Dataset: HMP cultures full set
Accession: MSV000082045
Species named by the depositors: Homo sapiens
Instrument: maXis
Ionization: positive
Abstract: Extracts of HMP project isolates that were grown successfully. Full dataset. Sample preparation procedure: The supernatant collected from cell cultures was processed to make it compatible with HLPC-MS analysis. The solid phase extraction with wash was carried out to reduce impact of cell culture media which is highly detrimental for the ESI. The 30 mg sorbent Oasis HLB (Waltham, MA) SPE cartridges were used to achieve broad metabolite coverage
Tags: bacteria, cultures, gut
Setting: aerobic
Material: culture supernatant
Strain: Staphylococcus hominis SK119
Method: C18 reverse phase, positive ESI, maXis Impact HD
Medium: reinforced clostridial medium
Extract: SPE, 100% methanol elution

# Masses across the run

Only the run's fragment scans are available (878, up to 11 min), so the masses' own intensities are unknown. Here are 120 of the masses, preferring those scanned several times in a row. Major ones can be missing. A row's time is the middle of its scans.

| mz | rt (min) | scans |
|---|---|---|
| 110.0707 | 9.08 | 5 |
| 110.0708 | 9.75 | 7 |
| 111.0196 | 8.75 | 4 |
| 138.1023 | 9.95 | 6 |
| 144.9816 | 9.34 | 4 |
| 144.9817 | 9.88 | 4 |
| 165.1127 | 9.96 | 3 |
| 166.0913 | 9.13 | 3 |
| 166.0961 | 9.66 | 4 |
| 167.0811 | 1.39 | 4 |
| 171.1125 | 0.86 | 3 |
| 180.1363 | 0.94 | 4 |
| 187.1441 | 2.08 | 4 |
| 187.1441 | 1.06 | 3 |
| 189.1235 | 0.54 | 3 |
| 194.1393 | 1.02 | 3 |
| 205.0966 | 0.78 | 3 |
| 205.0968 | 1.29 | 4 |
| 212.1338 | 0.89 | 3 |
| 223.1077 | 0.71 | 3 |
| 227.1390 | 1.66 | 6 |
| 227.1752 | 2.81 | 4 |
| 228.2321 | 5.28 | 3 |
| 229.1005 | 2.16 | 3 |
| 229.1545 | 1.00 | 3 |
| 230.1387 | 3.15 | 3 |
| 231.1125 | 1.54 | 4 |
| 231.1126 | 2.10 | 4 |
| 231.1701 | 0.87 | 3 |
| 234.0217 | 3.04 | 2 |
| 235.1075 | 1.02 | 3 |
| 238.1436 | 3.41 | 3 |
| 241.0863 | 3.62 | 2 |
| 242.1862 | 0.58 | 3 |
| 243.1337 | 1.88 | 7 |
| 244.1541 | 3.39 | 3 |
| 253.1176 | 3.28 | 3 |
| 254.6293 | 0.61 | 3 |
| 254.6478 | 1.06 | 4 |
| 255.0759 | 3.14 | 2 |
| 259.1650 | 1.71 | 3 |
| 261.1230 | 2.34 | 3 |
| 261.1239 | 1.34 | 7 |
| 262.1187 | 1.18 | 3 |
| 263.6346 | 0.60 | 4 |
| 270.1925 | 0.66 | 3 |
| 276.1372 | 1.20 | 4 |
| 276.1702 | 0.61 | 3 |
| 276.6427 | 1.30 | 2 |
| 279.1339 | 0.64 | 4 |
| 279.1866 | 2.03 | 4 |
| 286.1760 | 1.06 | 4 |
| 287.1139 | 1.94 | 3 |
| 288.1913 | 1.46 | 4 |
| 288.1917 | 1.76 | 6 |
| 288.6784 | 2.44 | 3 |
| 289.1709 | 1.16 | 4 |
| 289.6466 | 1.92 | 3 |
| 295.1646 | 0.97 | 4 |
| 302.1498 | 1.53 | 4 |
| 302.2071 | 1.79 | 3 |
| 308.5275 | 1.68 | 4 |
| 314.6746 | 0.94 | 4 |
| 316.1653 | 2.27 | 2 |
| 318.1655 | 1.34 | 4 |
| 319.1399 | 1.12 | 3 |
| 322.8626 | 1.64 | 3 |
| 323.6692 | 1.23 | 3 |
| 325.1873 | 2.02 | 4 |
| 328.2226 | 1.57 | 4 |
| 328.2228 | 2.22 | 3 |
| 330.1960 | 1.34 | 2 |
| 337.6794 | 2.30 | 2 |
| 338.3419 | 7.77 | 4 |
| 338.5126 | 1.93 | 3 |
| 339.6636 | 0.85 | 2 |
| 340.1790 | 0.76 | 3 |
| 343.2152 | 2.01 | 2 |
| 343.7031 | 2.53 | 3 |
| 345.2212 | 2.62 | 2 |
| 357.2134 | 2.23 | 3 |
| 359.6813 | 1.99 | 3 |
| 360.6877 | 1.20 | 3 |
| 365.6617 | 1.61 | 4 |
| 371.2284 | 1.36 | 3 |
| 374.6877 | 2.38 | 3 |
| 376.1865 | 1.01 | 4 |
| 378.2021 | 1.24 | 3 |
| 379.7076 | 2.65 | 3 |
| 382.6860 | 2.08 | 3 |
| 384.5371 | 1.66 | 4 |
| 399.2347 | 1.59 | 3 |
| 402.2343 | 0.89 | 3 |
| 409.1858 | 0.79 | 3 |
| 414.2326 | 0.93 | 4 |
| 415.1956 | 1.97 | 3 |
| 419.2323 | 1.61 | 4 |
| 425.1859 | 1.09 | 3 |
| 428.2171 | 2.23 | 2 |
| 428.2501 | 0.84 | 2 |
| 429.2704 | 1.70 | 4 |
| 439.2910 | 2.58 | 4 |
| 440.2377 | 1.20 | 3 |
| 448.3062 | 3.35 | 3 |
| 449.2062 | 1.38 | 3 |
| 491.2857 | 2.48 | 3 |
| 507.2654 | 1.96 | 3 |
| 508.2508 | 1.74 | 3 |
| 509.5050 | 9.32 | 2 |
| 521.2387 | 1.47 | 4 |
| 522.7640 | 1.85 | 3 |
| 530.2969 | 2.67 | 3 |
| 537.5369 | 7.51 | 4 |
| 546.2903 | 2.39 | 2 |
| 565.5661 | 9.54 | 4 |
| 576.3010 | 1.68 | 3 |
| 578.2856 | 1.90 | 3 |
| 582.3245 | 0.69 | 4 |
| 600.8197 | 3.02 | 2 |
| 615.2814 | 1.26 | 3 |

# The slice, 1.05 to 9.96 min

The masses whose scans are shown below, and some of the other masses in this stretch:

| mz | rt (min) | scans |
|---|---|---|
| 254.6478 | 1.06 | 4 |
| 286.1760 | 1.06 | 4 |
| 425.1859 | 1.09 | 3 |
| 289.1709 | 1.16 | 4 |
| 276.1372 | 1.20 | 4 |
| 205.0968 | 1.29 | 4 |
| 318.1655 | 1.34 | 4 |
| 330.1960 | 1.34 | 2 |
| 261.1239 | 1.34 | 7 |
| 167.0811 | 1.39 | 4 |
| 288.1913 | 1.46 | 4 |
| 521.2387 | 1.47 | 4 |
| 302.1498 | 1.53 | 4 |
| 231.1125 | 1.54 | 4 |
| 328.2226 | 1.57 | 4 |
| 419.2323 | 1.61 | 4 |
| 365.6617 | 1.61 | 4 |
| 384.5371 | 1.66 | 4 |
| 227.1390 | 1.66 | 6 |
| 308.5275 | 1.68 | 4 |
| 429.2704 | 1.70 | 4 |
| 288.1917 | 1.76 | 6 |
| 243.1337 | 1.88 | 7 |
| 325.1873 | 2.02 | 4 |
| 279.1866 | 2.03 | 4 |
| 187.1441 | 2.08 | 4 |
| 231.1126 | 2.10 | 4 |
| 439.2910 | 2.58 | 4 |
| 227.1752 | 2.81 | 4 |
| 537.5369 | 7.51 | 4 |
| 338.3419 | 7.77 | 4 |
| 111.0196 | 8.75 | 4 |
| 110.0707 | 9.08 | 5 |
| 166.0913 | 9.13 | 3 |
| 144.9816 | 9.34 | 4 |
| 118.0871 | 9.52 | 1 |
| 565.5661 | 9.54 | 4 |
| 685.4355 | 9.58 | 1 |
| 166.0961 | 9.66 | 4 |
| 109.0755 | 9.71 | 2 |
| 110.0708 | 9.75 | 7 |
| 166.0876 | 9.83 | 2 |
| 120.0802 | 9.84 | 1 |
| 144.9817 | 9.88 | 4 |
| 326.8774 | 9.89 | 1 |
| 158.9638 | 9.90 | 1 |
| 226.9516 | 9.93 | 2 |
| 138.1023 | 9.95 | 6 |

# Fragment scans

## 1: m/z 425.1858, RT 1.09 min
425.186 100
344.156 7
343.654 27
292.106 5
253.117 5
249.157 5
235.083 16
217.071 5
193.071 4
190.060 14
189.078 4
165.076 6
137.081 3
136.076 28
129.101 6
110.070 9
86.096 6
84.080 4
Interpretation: Low-mass fragments fit 136.076 C8H10NO+, 86.096 C5H12N+, 84.080 C5H10N+. Often a marker: 136.076 (tyrosine immonium), 86.096 (leucine or isoleucine immonium); isomers are possible.

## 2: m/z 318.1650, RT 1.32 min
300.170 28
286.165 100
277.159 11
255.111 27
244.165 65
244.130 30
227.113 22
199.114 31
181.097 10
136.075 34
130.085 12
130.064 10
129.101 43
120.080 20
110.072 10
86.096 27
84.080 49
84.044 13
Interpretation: Ion formula probably C13H24N3O6+. The call may need more than this one scan.
Assigned peaks:
  m/z 244.165 C11H22N3O3+ (loss of C2H2O3)
  m/z 227.113 C11H17NO4+•
  m/z 181.097 C9H13N2O2+ (loss of C4H11NO4)
  m/z 136.075 C8H10NO+ (loss of C5H14N2O5)
  m/z 130.085 C6H12NO2+ (loss of C7H12N2O4)
  m/z 130.064 C9H8N+
  m/z 86.096 C5H12N+
  m/z 84.080 C5H10N+
  m/z 84.044 C4H6NO+

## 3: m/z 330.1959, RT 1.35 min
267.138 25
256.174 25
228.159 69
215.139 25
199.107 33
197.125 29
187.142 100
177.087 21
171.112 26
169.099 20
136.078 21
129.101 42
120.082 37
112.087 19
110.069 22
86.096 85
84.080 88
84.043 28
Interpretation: Low-mass fragments fit 86.096 C5H12N+, 84.080 C5H10N+. Often a marker: 86.096 (leucine or isoleucine immonium), 84.080 (lysine or pipecolate immonium); isomers are possible.

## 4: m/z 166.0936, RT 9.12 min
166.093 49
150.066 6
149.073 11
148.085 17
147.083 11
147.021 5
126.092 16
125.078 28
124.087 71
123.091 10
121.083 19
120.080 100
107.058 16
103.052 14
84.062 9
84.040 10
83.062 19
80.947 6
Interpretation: Unassigned.

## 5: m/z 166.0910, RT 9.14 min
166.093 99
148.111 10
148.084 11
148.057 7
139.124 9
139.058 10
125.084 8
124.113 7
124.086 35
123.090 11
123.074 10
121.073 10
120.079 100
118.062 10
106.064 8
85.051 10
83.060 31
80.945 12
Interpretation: No annotation.

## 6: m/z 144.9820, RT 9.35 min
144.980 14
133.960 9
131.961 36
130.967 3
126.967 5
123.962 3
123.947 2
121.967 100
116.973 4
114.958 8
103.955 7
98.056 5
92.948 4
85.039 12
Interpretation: Likely inorganic or metal-containing ion.

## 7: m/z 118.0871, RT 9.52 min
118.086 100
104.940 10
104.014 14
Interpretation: Ion formula probably C5H12NO2+. A better scan would help confirm this.

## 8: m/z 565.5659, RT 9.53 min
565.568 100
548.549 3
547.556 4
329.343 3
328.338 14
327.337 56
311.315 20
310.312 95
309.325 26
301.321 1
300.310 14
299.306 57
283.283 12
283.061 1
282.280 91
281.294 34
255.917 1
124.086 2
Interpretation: The ion is C36H73N2O2+.

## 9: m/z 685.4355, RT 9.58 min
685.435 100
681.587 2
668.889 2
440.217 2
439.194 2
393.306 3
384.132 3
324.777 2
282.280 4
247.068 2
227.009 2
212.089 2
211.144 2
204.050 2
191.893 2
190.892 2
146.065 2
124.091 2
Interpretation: Ion formula probably C42H63NaO4P+. A better scan would help confirm this.

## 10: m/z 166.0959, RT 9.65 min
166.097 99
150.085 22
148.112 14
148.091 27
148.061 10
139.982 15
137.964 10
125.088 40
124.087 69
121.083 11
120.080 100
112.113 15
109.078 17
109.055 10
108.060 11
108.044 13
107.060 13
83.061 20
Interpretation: Unassigned.

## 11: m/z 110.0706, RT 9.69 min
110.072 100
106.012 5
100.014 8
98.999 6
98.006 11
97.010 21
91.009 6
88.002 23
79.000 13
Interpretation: Likely formula C5H7N3 ([M+H]+, ion C5H8N3+).

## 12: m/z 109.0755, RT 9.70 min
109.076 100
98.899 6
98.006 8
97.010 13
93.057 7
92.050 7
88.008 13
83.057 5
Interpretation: Ion formula probably C6H9N2+. A better scan would help confirm this.

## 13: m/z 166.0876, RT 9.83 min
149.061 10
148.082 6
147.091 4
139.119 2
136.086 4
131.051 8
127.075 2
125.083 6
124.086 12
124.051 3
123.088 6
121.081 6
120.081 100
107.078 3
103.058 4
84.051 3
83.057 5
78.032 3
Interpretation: Ion formula probably C9H12NO2+. A better scan would help confirm this.
Structure candidates for C9H11NO2 [M+H]+, most likely first:
  Phenylalanine, NC(Cc1ccccc1)C(=O)O: 0.41
  not listed: 0.59

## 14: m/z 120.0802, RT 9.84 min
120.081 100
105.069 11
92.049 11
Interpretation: Ion formula probably C8H10N+. A better scan would help confirm this.
Assigned peaks:
  m/z 92.049 C6H6N+ (loss of C2H4)

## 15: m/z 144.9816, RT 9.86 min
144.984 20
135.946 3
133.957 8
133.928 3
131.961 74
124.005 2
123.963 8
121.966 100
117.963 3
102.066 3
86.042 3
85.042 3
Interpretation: Likely inorganic or metal-containing ion.

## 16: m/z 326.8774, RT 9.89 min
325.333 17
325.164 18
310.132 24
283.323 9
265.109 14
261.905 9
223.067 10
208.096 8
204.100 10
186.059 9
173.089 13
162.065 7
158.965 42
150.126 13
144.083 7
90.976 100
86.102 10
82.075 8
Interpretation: Likely salt cluster ion: C2H4O4Cl2F3Na3K+. A better scan would help confirm this.

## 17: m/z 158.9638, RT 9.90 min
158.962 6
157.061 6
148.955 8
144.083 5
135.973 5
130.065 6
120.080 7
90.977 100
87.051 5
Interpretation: Likely salt cluster ion. A better scan would help confirm this.

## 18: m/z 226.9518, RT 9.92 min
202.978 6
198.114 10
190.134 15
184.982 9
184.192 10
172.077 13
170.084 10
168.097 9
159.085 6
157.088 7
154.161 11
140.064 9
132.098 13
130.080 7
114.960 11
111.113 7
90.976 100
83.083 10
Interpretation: Ion formula probably C5H7O4S3+. A better scan would help confirm this. Much of the strong signal is not assigned to this ion.

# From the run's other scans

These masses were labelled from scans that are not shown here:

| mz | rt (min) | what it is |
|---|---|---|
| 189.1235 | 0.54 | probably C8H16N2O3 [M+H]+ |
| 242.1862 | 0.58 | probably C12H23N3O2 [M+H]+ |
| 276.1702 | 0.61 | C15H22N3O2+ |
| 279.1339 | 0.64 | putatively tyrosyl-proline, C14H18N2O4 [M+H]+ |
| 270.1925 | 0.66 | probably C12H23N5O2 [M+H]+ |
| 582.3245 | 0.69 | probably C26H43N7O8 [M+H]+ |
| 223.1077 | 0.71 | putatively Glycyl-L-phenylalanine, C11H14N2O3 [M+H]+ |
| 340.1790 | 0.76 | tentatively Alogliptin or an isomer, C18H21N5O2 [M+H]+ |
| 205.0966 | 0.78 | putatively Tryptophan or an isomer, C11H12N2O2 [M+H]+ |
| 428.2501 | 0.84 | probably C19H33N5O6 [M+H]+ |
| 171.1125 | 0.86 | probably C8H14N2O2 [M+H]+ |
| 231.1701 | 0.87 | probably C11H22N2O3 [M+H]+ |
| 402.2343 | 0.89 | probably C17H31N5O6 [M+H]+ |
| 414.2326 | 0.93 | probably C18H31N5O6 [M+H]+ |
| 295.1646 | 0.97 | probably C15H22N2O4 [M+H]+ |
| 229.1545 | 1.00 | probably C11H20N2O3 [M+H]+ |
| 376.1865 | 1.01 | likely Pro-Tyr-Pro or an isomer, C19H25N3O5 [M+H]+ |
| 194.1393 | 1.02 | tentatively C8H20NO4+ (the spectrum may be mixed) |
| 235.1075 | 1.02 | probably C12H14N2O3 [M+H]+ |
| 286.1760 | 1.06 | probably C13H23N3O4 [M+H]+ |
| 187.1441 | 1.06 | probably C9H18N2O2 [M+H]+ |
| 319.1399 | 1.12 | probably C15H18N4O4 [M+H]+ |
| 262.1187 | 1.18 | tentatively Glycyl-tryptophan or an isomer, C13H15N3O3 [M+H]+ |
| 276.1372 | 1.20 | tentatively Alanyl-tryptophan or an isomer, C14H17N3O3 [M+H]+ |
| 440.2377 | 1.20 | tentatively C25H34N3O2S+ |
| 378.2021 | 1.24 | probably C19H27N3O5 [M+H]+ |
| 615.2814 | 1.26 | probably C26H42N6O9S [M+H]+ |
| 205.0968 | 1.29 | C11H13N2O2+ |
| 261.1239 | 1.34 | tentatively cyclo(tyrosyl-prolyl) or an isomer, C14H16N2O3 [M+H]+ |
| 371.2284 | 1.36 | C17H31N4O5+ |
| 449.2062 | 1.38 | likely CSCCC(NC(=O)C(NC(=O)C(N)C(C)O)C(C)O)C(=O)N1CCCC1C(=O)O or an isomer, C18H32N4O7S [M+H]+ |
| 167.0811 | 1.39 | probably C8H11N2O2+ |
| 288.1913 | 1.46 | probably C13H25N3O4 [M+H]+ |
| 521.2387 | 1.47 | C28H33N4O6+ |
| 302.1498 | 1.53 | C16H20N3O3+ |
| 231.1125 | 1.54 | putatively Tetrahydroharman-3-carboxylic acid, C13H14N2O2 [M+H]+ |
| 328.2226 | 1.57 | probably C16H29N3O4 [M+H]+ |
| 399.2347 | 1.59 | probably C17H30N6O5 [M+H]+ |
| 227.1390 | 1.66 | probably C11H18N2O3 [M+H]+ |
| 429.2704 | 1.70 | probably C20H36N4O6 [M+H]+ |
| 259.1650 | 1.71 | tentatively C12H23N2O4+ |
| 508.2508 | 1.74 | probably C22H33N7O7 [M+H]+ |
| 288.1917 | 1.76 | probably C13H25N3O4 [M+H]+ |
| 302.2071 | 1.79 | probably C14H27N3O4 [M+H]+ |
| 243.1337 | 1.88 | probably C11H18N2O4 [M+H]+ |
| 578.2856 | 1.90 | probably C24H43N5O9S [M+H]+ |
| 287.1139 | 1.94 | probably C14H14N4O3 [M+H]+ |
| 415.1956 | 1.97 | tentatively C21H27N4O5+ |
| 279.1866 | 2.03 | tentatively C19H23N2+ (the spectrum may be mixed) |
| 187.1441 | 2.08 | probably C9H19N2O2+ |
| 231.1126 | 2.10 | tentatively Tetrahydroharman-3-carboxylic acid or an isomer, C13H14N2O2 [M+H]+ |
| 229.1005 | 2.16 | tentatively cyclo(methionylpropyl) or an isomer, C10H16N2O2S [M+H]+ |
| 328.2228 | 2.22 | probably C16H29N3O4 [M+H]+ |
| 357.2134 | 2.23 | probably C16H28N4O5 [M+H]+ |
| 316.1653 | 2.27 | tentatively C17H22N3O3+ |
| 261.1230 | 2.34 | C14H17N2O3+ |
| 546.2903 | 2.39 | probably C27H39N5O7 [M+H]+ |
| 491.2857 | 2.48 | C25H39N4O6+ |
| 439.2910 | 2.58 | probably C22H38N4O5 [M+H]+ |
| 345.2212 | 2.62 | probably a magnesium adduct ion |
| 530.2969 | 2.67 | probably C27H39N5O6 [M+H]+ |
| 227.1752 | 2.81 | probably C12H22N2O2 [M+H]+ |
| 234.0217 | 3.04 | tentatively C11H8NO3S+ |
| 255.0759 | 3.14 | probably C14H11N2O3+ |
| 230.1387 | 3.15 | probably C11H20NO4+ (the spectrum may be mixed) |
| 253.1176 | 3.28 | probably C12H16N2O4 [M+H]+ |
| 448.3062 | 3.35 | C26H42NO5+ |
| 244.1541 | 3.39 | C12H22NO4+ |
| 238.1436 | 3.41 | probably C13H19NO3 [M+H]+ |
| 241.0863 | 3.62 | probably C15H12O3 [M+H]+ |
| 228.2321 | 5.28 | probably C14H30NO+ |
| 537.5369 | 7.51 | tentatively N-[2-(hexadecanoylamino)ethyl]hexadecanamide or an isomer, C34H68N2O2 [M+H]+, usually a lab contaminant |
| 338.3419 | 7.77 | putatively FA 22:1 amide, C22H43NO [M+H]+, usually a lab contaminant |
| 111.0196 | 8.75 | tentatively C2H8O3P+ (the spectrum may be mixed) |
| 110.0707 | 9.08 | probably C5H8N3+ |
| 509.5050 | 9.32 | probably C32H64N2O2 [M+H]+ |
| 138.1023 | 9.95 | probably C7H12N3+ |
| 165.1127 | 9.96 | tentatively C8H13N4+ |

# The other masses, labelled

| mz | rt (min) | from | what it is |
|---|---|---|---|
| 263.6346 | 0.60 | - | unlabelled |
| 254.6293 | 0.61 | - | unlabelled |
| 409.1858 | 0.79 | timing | probably [2M+H]+ of the molecule that gives 205.0966 (putatively Tryptophan or an isomer) |
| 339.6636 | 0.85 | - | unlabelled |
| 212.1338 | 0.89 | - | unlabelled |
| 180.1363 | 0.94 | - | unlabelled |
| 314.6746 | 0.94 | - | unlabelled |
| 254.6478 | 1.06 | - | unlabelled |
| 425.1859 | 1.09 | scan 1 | unlabelled |
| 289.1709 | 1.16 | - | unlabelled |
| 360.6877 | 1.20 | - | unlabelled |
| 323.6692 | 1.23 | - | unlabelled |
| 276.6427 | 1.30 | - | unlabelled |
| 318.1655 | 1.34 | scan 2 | tentatively C13H24N3O6+ |
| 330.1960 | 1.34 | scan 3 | unlabelled |
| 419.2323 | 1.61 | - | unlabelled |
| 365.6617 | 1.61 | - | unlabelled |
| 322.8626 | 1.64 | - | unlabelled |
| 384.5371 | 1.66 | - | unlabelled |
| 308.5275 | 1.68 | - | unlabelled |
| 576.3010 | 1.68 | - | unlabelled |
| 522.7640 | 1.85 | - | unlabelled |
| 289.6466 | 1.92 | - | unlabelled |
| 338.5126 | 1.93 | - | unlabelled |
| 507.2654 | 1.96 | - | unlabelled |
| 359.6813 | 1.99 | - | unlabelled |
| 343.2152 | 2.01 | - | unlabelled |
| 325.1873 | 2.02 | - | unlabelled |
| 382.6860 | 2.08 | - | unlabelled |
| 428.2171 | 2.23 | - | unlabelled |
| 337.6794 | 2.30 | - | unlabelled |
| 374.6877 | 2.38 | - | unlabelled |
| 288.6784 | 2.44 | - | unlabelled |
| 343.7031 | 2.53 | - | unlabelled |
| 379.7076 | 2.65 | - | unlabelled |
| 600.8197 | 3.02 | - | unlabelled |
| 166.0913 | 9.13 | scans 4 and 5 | unlabelled |
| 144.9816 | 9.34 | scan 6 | probably an inorganic or metal-containing ion |
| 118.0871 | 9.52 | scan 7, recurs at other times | tentatively C5H12NO2+ (perhaps background, or a peak's tail) |
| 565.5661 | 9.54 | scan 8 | probably C36H73N2O2+ |
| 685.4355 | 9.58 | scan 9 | tentatively C42H63NaO4P+ |
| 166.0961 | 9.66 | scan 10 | unlabelled |
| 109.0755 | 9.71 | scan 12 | tentatively C6H9N2+ |
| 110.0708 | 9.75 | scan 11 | probably C5H7N3 [M+H]+ |
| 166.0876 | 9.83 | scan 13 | tentatively C9H12NO2+ |
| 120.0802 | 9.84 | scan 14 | tentatively C8H10N+ |
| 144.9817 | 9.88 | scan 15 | probably an inorganic or metal-containing ion |
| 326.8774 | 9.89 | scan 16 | probably a salt cluster ion |
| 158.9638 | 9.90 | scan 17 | probably a salt cluster ion |
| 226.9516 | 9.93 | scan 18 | tentatively C5H7O4S3+ (the spectrum may be mixed) |

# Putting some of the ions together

- At 0.78 min, 2 masses probably come from one molecule, putatively Tryptophan or an isomer (C11H12N2O2): 205.0966 [M+H]+ and 409.1858 [2M+H]+.